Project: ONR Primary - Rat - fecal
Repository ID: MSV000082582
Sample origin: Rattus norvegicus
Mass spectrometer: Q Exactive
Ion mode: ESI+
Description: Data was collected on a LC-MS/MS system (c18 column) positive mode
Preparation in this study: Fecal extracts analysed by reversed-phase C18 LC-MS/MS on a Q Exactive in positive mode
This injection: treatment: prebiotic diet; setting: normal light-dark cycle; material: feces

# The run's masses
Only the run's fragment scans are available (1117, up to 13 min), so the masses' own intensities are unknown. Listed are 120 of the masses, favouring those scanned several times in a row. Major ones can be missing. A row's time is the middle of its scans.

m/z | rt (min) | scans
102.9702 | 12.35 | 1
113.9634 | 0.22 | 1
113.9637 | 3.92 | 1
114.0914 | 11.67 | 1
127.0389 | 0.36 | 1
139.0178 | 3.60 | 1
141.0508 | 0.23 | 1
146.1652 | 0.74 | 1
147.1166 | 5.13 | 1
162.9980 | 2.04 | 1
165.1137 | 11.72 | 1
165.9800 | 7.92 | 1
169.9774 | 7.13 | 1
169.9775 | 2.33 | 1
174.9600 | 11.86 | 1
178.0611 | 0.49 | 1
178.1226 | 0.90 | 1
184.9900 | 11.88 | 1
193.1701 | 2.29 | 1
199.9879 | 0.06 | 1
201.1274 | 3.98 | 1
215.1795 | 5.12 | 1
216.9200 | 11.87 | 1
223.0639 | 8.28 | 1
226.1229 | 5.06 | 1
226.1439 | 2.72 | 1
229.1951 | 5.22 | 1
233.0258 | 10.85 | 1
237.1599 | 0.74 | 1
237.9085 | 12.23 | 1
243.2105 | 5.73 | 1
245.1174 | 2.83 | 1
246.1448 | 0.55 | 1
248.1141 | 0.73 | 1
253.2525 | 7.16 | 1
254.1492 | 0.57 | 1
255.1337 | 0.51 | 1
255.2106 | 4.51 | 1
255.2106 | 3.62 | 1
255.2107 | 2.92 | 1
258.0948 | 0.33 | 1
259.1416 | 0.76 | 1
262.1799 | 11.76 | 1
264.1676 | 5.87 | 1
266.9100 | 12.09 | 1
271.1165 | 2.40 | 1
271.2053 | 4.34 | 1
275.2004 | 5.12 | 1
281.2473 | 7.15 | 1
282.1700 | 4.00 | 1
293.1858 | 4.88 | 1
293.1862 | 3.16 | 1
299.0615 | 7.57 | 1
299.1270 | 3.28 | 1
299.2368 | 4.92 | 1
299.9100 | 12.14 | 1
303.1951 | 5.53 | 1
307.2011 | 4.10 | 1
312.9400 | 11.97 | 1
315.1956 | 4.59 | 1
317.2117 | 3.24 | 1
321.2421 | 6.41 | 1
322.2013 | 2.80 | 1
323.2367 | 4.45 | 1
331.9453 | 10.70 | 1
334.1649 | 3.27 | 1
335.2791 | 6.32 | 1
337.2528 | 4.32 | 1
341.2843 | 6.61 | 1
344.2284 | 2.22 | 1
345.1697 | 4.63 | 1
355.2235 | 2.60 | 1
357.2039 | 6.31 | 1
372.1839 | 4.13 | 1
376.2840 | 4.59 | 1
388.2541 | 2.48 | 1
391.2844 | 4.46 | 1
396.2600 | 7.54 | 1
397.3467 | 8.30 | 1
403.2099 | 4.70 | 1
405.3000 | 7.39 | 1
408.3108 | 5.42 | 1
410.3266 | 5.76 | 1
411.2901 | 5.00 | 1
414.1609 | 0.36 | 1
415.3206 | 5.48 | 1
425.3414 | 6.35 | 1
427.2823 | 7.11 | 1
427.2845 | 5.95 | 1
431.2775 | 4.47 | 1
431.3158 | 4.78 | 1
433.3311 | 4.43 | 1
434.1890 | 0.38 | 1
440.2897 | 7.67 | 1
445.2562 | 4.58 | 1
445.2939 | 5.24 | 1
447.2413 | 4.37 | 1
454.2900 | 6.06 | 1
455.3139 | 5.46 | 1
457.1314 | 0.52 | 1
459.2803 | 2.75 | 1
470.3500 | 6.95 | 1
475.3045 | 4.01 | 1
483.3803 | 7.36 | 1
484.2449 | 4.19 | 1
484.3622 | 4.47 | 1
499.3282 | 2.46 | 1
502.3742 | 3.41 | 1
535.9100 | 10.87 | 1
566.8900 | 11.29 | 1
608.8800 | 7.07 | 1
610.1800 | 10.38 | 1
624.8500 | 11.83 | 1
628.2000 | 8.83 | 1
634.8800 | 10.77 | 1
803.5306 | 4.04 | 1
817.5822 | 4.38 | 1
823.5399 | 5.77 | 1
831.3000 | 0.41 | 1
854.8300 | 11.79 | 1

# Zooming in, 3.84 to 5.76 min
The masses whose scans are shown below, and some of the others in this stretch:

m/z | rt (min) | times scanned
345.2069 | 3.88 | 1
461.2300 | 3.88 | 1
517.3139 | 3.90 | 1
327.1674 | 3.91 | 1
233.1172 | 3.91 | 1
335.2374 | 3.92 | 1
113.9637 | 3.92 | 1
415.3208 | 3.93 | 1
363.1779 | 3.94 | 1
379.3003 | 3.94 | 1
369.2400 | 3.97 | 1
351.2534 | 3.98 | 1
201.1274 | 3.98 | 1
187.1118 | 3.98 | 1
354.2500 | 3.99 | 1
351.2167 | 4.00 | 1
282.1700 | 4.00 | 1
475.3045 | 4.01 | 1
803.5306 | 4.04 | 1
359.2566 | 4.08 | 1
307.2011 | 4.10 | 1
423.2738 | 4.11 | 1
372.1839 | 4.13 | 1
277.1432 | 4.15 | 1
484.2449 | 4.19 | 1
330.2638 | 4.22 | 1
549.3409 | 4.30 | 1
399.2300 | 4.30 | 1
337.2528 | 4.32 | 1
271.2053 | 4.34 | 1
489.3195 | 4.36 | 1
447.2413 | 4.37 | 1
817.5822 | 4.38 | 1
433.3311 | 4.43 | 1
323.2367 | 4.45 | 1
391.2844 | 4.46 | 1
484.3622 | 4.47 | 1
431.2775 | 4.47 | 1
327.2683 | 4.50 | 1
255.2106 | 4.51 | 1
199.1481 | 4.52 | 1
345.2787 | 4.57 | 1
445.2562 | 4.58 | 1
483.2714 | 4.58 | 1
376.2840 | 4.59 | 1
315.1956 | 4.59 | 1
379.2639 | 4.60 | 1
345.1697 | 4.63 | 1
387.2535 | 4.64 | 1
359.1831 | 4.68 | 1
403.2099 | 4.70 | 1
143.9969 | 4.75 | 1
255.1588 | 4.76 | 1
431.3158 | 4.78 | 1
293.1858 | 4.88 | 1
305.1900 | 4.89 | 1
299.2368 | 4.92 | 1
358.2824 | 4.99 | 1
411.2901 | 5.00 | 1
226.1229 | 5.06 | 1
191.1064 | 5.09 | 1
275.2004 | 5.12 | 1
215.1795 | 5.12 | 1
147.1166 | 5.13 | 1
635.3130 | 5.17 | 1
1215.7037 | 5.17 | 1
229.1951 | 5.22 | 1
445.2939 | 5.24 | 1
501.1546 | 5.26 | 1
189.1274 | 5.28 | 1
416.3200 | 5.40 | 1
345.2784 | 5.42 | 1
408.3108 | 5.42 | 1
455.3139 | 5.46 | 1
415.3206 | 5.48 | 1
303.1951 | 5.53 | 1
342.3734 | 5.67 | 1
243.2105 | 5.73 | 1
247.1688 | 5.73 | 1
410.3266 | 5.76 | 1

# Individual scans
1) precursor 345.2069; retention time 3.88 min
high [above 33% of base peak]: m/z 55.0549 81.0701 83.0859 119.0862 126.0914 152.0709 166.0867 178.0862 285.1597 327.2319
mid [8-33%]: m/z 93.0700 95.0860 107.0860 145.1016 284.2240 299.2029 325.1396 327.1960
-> Losses from the precursor: H2O to 327.1960, CH2O2 to 299.2029. Ion formula C21H29O4+; adduct and structure open. A better scan would help confirm this.

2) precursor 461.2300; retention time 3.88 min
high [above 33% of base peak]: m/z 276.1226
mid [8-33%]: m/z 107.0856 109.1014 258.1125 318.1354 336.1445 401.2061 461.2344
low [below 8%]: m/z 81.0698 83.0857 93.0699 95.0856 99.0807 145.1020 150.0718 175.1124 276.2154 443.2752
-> Ion formula probably C24H38KO6+. This ion alone may not settle the call. Some main peaks are unassigned, so the spectrum may be mixed.

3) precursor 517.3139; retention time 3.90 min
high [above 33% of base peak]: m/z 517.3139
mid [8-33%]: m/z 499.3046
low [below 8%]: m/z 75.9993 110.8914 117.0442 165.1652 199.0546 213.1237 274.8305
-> Losses from the precursor: H2O to 499.3046. Ion formula probably C28H46NaO7+.
Possible structures for C28H46O7 [M+Na]+ (probability): Makisteron-A, CC(CC(O)C(C)(O)C1CCC2(O)C3=CC(=O)C4CC(O)C(O)CC4(C)C3CCC12C)C(C)(C)O: 9%; makisterone B, CC(CO)C(C)CC(O)C(C)(O)C1CCC2(O)C3=CC(=O)C4CC(O)C(O)CC4(C)C3CCC12C: 3%; none of these: 88%

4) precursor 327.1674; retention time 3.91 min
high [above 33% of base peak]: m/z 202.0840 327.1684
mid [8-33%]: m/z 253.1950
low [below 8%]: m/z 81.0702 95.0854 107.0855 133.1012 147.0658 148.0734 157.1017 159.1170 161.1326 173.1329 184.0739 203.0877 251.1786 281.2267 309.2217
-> Low-mass fragments fit 161.1326 C12H17+, 159.1170 C12H15+, 81.0702 C6H9+.

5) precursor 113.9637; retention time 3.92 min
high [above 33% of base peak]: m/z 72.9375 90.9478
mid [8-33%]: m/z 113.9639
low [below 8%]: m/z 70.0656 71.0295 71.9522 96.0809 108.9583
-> Likely iron adduct ion: FeC2H4NO+.

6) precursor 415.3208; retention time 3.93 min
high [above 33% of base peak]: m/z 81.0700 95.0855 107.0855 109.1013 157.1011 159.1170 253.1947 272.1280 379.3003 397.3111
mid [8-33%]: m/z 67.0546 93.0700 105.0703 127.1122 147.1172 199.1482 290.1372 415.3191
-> Losses from the precursor: H2O to 397.3111, 2 H2O to 379.3003. Assigned product ions: 109.1013 C8H13+, 81.0700 C6H9+. Ion formula C27H43O3+; adduct and structure open. Class: Steroids and steroid derivatives.

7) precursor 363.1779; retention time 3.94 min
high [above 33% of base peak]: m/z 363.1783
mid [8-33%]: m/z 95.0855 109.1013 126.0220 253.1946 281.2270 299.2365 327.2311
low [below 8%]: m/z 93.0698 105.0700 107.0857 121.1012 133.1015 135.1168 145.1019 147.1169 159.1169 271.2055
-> Low-mass fragments fit 133.1015 C10H13+, 121.1012 C9H13+, 109.1013 C8H13+, 107.0857 C8H11+, 95.0855 C7H11+.

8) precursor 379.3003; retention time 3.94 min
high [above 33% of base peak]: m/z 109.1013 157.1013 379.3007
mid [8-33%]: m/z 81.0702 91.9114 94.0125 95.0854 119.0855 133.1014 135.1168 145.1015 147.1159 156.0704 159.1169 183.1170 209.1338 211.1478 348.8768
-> Ion formula probably C27H39O+. Class: Steroids and steroid derivatives.
Possible structures for C27H42O3 [M+H-2H2O]+ (probability): CC(C=CCC(C)(C)O)C1CCC2C3=CC=C4CC(O)CC(O)C4(C)C3CCC21C: 38%; CC(C)C(=O)CCC(C)C1CCC2C3=CC=C4CC(O)CC(O)C4(C)C3CCC21C: 8%; CC(CCC(=O)C(C)(C)O)C1CCC2C3=CC=C4CC(O)CCC4(C)C3CCC21C: 8%; diosgenin, CC1CCC2(OC1)OC1CC3C4CC=C5CC(O)CCC5(C)C4CCC3(C)C1C2C: 4%; none of these: 42%

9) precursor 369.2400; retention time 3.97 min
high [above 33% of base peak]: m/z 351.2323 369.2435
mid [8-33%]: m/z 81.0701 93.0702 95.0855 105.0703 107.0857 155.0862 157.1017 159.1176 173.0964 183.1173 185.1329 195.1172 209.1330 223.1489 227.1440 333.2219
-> Low-mass fragments fit 157.1017 C12H13+, 155.0862 C12H11+, 95.0855 C7H11+, 93.0702 C7H9+, 81.0701 C6H9+.

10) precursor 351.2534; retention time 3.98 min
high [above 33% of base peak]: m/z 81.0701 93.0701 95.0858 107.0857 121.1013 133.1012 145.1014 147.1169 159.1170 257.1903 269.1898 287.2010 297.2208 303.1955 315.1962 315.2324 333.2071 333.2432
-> Ion formula probably C21H35O4+.

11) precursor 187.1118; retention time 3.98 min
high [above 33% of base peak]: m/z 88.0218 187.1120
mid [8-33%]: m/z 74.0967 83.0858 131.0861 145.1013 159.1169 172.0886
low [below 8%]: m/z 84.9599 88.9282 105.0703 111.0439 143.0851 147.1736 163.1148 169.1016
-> Losses from the precursor: H2O to 169.1016, CO to 159.1169, C2H2O to 145.1013. Ion formula probably C13H15O+.

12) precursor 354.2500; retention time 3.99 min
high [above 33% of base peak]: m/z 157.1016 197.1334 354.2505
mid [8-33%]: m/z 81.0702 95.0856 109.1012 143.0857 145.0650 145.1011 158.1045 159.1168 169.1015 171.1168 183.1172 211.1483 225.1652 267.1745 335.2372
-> Low-mass fragments fit 159.1168 C12H15+, 145.1011 C11H13+, 143.0857 C11H11+, 95.0856 C7H11+, 81.0702 C6H9+. Candidate ion formulas, none certain: C16H36NO7+, score 0.21.

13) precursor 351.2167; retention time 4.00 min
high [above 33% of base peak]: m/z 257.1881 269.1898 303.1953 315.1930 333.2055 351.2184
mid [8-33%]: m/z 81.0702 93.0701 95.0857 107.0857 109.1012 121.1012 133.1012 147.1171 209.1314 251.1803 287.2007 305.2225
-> Ion formula C20H31O5+; adduct and structure open. Class: Prenol lipids.

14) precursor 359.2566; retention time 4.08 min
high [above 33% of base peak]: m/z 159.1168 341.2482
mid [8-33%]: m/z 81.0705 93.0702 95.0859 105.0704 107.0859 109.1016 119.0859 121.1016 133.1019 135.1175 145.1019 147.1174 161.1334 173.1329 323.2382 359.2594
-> Fragments: 341.2482 C23H33O2+, 159.1168 C12H15+, 147.1174 C11H15+, 145.1019 C11H13+. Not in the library, but it fragments like 9-acetyl-17-hydroxy-10,14-dimethyl-20-oxahexacyclo[11.9.0.0<2,10>.0<4,9>.0<14, 19>.0<19,21>]docosane (CC(=O)C12CCCCC1CC1C3CC4OC45CC(O)CCC5(C)C3CCC12C) offset by -28.0313 = -C2H4. So [M+H]+ of C23H34O3. Treat the relationship as a lead only.

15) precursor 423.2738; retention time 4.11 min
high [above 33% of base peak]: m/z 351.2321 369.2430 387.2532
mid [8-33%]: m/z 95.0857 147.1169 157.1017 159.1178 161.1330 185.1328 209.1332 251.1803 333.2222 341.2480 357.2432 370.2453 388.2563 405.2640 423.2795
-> Fragments: 387.2532 C24H35O4+, 369.2430 C24H33O3+, 351.2321 C24H31O2+. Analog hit: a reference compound | CC(CCC(=O)O)C1CCC2C3C(=O)C(O)C4CC(O)CCC4(C)C3CCC12C | [M+H]+ | delta +15.9949 | +O. Formula C24H38O6, [M+H]+. The formula is firmer than the structure.

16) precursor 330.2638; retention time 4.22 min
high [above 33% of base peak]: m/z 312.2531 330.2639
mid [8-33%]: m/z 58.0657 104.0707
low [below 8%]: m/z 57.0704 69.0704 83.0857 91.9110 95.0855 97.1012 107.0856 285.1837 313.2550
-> Fragment formulas: 312.2531 C18H34NO3+, 104.0707 C4H10NO2+, 97.1012 C7H13+, 58.0657 C3H8N+. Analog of 3-hydroxytetradecanoyl leucine (CCCCCCCCCCCC(O)CC(=O)NC(CC(C)C)C(=O)O); mass difference -28.0313, -C2H4. So [M+H]+ of C18H35NO4. Treat the relationship as a lead only.

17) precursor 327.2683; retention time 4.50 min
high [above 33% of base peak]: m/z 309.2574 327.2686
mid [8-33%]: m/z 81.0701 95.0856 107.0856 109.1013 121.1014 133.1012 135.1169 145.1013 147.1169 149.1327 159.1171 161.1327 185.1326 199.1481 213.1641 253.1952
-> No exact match. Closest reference: Lithocholic acid, CC(CCC(=O)O)C1CCC2C3CCC4CC(O)CCC4(C)C3CCC12C ([M+H-2H2O]+ 341.2839), shifted by -14.0157 (-CH2). Ion formula C23H35O+. The scaffold is a hypothesis.

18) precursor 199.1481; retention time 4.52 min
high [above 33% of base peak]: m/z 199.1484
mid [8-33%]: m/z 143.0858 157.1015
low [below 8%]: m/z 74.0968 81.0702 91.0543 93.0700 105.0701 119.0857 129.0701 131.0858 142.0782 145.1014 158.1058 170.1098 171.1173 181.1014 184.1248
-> Ion formula C15H19+; adduct and structure open. Possibly formed in the source.

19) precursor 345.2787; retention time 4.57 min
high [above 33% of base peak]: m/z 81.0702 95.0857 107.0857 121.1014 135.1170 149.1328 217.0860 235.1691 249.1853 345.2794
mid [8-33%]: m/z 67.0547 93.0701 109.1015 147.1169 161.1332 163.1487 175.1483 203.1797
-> Peaks explained: 149.1328 C11H17+, 135.1170 C10H15+, 107.0857 C8H11+. Ion formula C23H37O2+; adduct and structure open. Class: Steroids and steroid derivatives.
Possible structures (probability): CC(CCC(=O)O)C1CCC2C1CCC1C2CCC2CC(O)CCC21C as [M+H-H2O]+: 13%; CC(CCC(=O)O)C1CCC2C3CCC4CC(O)CCC4C3CCC12C as [M+H-H2O]+: 9%; Cardanolide, CC12CCCCC1CCC1C2CCC2(C)C(C3COC(=O)C3)CCC12 as [M+H]+: 3%; none of these: 75%

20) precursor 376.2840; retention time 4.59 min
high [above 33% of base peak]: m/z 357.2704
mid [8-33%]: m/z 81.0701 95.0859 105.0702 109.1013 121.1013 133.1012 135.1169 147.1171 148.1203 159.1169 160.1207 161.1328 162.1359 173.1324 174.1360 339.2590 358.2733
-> Assigned product ions: 159.1169 C12H15+, 147.1171 C11H15+, 95.0859 C7H11+. Ion formula probably C23H38NO3+.

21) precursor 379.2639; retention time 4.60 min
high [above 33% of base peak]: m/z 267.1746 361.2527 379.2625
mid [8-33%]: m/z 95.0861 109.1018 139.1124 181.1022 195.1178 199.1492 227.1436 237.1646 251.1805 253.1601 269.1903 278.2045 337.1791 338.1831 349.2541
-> Level 4: C26H35O2+.

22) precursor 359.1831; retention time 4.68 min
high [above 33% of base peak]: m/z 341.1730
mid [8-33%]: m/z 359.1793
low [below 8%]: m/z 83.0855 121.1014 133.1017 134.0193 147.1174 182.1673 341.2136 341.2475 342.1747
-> Ion C19H28NaO5+, likely [M+Na]+ of C19H28O5; structure open.

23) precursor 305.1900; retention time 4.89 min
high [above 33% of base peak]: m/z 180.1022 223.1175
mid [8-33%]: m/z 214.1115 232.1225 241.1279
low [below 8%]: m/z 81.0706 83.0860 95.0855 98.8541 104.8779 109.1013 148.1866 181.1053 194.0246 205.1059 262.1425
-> Low-mass fragments fit 95.0855 C7H11+, 83.0860 C6H11+.

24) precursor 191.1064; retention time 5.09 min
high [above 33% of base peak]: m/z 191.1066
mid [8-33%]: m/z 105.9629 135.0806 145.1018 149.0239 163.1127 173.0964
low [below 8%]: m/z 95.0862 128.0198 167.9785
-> Losses from the precursor: H2O to 173.0964, CO to 163.1127, CH2O2 to 145.1018. Ion C12H15O2+, likely [M+H]+ of C12H14O2; structure open.

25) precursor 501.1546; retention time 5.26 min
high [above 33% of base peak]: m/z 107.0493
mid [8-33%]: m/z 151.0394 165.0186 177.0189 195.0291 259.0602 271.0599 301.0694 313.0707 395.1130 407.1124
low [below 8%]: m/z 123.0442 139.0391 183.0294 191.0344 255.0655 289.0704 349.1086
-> Ion C29H25O8+, likely [M+H]+ of C29H24O8; structure open. Class: Diarylheptanoids.
Possible structures for C29H24O8 [M+H]+ (probability): gericudranin D, O=C1c2c(O)c(Cc3ccc(O)cc3)c(O)c(Cc3ccc(O)cc3)c2OC(c2ccc(O)cc2)C1O: 14%; none of these: 86%

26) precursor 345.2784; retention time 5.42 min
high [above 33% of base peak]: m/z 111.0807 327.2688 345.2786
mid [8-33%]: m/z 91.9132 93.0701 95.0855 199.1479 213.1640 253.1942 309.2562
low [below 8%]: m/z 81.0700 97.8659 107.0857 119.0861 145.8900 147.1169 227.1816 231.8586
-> Ion formula C23H37O2+; adduct and structure open. Class: Steroids and steroid derivatives.
Possible structures for C23H36O2 [M+H]+ (probability): Dimepregnen, CC(=O)C1C(C)CC2C3CC(C)C4=CC(O)CCC4(C)C3CCC21C: 22%; CC12CCC(O)CC1CCC1C2CCC23CCCC4(CO4)C2CCC13: 16%; C=CC1(O)CCC2(C)C(CCC3C2CCC2(C)C(C(C)=O)CCC32)C1: 9%; none of these: 53%

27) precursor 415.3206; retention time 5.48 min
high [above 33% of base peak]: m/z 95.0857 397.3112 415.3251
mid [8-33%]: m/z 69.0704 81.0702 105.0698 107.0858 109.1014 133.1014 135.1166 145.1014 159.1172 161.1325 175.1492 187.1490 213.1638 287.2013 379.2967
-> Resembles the [M+H-H2O]+ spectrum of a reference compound (CCOC(=O)CCC(C)C1CCC2C3CCC4CC(O)CCC4(C)C3CC(O)C12C, m/z 403.3207); the precursor differs by +C. That gives C27H43O3+. Treat the relationship as a lead only.

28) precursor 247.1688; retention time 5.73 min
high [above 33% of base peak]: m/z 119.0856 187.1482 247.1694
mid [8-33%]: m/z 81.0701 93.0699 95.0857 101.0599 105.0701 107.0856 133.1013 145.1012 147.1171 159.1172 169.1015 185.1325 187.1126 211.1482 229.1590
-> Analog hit: 7-methylidene-10-oxo-4-propan-2-ylundec-5-enoic acid | C=C(C=CC(CCC(=O)O)C(C)C)CCC(C)=O | [M+H-H2O]+ | delta +12.0000 | +C. That gives C16H23O2+. The link is tentative.

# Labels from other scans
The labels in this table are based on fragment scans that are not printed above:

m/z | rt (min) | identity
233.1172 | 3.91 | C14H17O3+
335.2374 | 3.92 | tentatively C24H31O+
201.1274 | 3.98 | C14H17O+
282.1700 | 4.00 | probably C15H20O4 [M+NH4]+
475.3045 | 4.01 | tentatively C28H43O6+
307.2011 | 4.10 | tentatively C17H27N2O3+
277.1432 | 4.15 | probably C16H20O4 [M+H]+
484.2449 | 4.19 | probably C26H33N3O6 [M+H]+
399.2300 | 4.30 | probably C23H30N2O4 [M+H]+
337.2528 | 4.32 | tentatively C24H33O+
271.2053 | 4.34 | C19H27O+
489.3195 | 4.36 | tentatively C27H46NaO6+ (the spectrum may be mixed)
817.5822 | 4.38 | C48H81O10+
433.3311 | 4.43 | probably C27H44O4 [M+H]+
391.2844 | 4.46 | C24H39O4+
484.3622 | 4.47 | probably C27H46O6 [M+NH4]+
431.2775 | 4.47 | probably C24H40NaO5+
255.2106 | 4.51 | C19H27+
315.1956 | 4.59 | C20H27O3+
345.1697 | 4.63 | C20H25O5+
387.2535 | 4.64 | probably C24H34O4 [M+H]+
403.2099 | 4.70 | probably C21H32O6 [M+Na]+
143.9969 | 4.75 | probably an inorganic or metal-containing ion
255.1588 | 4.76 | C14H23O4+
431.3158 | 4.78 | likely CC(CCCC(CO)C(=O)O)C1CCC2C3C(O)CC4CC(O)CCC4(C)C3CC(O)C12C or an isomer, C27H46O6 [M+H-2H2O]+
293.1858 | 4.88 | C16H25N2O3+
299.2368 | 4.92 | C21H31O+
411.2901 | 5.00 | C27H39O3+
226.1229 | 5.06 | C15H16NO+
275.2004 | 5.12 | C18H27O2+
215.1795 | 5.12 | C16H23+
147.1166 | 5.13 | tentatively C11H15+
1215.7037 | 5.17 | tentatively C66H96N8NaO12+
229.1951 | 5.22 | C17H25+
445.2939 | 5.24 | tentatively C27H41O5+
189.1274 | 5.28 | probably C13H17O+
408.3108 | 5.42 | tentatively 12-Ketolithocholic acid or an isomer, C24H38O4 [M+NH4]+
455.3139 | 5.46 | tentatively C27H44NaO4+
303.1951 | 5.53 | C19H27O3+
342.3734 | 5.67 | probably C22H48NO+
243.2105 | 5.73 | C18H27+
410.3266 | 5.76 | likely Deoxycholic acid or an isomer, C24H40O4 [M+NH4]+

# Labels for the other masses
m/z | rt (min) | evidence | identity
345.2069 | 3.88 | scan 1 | probably C21H29O4+
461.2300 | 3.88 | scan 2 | tentatively C24H38KO6+ (the spectrum may be mixed)
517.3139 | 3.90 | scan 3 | tentatively C28H46NaO7+
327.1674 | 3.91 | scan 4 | unlabelled
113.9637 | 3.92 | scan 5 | probably an iron adduct ion
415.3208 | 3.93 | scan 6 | C27H43O3+
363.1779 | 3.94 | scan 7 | unlabelled
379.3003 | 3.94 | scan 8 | tentatively C27H39O+
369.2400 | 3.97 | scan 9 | unlabelled
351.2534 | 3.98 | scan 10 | tentatively C21H35O4+
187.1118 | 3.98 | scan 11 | tentatively C13H15O+
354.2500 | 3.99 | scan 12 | unlabelled
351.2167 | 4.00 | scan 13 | C20H31O5+
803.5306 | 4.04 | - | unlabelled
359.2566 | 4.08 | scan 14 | probably C23H34O3 [M+H]+
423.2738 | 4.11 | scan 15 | probably C24H38O6 [M+H]+
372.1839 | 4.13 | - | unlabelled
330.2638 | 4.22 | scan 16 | probably C18H35NO4 [M+H]+
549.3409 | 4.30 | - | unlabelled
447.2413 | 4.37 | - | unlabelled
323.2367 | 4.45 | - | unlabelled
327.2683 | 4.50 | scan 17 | C23H35O+
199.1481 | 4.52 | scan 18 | C15H19+
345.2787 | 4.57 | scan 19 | C23H37O2+
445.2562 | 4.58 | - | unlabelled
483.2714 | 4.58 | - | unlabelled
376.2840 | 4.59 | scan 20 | tentatively C23H38NO3+
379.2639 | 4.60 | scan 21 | C26H35O2+
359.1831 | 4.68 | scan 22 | probably C19H28O5 [M+Na]+
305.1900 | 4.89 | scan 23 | unlabelled
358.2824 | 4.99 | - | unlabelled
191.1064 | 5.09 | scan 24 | probably C12H14O2 [M+H]+
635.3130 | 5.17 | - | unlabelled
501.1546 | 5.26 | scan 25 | probably C29H24O8 [M+H]+
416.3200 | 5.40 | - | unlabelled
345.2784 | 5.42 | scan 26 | C23H37O2+
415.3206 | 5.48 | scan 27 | C27H43O3+
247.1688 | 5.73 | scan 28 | C16H23O2+